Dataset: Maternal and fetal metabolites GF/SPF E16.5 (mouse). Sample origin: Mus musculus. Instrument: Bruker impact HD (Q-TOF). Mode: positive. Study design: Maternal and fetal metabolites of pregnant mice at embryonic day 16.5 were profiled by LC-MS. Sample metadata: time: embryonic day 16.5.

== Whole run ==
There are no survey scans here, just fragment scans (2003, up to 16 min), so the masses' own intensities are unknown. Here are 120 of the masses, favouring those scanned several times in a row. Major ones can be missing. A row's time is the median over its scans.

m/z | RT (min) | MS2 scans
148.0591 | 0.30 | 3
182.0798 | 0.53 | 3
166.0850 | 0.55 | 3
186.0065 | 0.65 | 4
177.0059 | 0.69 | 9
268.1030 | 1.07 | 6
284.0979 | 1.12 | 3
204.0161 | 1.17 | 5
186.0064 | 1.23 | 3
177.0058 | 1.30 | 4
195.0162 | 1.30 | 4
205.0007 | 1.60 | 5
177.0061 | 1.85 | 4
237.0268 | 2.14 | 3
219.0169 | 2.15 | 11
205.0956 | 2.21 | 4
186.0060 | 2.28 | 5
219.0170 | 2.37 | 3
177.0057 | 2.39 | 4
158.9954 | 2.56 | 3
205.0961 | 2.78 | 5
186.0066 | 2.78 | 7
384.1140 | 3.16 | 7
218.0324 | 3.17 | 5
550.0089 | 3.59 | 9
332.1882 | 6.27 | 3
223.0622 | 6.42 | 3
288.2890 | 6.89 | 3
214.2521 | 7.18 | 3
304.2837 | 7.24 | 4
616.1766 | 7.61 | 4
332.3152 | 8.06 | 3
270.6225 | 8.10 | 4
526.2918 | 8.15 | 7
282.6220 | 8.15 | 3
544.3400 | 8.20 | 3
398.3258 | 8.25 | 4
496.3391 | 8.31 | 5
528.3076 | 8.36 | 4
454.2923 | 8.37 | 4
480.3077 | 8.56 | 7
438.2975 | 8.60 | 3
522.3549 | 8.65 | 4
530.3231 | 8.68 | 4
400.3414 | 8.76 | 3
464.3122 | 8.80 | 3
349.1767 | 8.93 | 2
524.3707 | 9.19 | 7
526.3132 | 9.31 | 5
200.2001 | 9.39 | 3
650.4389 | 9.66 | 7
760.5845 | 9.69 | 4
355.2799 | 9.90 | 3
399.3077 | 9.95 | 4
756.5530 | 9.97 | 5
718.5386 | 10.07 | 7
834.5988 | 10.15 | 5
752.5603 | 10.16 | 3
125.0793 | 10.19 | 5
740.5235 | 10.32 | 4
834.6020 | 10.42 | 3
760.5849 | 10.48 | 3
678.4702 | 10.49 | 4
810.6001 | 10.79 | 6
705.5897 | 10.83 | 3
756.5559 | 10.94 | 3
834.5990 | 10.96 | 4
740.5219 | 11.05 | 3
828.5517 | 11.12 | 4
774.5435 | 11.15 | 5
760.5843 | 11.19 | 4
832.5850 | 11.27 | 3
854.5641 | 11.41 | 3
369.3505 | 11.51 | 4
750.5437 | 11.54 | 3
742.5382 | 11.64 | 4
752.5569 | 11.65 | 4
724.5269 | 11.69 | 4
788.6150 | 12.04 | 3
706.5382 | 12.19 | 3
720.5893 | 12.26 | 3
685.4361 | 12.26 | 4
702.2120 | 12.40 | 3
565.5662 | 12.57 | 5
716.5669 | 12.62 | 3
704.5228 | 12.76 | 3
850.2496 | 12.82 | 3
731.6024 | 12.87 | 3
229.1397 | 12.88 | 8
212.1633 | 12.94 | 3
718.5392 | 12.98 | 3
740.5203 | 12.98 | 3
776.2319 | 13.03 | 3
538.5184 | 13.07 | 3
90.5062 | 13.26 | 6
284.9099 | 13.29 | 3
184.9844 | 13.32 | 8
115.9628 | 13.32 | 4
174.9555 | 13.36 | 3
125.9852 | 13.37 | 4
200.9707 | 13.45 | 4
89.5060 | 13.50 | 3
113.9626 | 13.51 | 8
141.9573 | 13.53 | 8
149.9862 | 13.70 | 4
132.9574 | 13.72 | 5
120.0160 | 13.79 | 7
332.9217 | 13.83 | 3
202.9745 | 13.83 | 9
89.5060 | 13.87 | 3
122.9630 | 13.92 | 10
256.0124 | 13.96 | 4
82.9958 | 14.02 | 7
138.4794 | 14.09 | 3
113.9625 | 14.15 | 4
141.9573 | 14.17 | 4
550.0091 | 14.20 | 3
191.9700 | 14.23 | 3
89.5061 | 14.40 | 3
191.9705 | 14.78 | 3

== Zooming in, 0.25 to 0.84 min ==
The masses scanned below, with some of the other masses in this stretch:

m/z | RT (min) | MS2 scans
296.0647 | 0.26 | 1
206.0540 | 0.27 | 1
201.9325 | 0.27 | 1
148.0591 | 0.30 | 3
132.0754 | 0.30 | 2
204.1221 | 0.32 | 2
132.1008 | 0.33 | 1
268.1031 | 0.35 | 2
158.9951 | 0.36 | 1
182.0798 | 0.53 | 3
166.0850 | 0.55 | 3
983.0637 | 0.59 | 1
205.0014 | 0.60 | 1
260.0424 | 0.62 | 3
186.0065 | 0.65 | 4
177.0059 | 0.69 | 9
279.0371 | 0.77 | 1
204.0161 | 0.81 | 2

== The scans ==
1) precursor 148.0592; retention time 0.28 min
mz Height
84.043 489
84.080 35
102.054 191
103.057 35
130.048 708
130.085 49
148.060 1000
C5H9NO4, seen as [M+H]+; assigned to glutamic acid, NC(CCC(=O)O)C(=O)O.
Peak assignments:
  148.060 C5H10NO4+ precursor
  130.048 C5H8NO3+ loss of H2O
  102.054 C4H8NO2+ loss of CH2O2
  84.043 C4H6NO+ loss of CH2O2 + H2O
Chance of each structure for C5H9NO4 [M+H]+:
  glutamic acid, NC(CCC(=O)O)C(=O)O: 0.93
  something else: 0.07

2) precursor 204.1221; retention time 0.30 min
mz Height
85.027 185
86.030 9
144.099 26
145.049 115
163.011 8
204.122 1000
The ion is C9H18NO4+. Class: Carboxylic acids and derivatives.
Peak assignments:
  204.122 C9H18NO4+ precursor
  145.049 C6H9O4+ loss of C3H9N
  85.027 C4H5O2+

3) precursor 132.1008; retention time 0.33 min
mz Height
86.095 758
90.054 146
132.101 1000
C6H14NO2+; most likely C6H13NO2 as [M+H]+. No structure assigned. Class: Carboxylic acids and derivatives.
Peak assignments:
  132.101 C6H14NO2+ precursor
  90.054 C3H8NO2+ loss of C3H6
  86.095 C5H12N+ loss of CH2O2
Chance of each structure for C6H13NO2 [M+H]+:
  2-(propylamino)propanoic acid, CCCNC(C)C(=O)O: 0.09
  Leucine, CC(C)CC(N)C(=O)O: 0.09
  something else: 0.82

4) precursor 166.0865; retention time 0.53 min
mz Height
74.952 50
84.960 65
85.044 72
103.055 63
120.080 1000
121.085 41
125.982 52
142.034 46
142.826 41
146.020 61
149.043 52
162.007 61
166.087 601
Tentative composition C9H12NO2+. This scan alone may not settle the call.
Peak assignments:
  166.087 C9H12NO2+ precursor
  120.080 C8H10N+ loss of CH2O2
  103.055 C8H7+ loss of CH5NO2
Chance of each structure:
  Cinnamic acid, O=C(O)C=Cc1ccccc1 as [M+NH4]+: 0.24
  Phenylalanine, NC(Cc1ccccc1)C(=O)O as [M+H]+: 0.06
  something else: 0.70

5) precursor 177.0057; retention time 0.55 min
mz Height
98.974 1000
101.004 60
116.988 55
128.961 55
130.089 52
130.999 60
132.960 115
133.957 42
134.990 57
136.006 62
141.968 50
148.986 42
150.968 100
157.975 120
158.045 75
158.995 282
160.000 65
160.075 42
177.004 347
Reads as inorganic or metal-containing ion.

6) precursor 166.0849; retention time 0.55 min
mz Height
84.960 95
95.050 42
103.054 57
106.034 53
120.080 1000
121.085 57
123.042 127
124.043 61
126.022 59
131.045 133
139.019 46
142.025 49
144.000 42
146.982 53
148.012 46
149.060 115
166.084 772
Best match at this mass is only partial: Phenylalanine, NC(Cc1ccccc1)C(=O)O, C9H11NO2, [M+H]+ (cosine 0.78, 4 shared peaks). Neutral losses: CH2O2 to 120.080.

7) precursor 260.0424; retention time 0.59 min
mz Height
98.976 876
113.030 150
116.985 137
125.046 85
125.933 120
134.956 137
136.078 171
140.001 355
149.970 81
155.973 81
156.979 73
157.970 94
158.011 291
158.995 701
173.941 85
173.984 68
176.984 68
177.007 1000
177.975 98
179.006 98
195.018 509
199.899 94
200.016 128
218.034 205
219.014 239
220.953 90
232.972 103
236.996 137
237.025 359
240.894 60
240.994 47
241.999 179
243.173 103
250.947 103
Likely calcium adduct ion: CaC8H14NO6+.

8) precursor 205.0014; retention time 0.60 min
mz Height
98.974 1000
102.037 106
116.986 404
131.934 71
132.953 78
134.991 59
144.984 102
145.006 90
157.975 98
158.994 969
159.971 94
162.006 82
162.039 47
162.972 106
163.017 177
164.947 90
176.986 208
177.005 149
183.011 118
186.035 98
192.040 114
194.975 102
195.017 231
Tentative composition C6H6ClN2O4+.
Peak assignments:
  177.005 C5H6ClN2O3+ loss of CO
  158.994 C5H4ClN2O2+ loss of CH2O2
  98.974 C3ClN2+

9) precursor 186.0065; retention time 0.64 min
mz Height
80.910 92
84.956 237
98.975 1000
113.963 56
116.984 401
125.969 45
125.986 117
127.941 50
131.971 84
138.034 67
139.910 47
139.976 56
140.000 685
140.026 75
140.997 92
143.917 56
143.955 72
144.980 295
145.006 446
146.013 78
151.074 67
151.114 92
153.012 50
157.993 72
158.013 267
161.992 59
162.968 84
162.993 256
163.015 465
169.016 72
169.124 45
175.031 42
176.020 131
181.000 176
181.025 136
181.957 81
Likely calcium adduct ion: CaC6H7N2ONa+. This scan alone may not settle the call.

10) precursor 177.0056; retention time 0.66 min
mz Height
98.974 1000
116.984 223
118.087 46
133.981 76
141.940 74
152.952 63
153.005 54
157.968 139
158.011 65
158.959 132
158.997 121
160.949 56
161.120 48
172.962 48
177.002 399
Reads as inorganic or metal-containing ion.

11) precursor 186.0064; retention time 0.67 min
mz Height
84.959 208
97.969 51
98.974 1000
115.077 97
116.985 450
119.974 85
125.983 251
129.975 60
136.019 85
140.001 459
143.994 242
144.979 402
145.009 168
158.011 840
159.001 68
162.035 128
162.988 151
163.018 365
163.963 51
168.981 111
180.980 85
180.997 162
Likely calcium adduct ion: CaC6H7N2ONa+.

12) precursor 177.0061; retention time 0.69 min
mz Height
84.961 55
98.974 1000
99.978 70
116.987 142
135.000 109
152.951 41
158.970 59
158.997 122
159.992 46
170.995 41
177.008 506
Reads as inorganic or metal-containing ion.

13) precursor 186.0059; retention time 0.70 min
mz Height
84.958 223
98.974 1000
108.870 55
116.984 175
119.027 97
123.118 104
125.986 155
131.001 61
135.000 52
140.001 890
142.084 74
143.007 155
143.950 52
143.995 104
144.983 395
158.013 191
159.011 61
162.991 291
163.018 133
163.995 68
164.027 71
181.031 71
Likely calcium adduct ion: CaC6H7N2ONa+.

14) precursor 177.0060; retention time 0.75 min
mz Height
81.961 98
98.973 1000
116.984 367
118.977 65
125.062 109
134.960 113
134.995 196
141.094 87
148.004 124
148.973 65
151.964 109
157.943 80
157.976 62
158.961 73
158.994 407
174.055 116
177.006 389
Reads as inorganic or metal-containing ion.

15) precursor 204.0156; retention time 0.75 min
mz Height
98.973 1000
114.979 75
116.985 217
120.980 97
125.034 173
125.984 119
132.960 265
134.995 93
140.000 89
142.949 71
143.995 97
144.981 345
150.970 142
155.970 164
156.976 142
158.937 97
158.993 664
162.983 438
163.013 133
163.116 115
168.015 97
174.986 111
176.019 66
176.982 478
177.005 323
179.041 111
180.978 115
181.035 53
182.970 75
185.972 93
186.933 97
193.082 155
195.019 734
Neutral losses: HCN to 177.005, CH3NO to 158.993.

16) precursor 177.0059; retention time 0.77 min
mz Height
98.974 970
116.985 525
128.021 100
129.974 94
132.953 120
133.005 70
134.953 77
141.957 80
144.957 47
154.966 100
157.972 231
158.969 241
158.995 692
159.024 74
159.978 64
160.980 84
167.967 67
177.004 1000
Reads as inorganic or metal-containing ion.

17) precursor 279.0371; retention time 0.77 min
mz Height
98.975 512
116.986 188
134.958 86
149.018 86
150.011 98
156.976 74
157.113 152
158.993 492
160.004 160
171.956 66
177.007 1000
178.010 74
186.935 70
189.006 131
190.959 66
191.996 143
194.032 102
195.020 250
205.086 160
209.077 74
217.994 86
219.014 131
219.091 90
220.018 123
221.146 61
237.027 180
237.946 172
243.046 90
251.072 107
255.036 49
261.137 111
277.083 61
Neutral losses: C2H2O to 237.027, C6H12O6 to 98.975.

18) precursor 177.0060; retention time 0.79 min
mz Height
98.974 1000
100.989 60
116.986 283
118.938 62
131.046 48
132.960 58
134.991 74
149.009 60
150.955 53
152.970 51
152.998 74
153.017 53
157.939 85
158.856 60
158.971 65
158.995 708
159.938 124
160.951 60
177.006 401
Reads as inorganic or metal-containing ion.

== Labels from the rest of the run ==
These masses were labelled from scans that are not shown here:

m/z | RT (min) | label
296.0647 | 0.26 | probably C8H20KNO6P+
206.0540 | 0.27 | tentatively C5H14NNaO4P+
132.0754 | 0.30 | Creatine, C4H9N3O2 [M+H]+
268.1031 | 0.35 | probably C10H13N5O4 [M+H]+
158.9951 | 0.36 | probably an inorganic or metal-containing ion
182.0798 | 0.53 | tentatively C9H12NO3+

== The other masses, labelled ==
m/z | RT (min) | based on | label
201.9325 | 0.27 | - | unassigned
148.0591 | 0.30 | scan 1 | glutamic acid, C5H9NO4 [M+H]+
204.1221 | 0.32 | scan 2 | C9H18NO4+
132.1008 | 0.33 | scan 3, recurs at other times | probably C6H13NO2 [M+H]+ (perhaps background, or a peak's tail)
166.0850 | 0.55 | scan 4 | tentatively C9H12NO2+
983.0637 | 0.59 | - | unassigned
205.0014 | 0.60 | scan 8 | tentatively C6H6ClN2O4+
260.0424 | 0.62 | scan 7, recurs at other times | probably a calcium adduct ion (perhaps background, or a peak's tail)
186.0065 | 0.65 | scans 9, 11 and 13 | probably a calcium adduct ion
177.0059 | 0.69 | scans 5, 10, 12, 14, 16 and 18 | probably an inorganic or metal-containing ion
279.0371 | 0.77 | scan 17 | unassigned
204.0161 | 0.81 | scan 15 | unassigned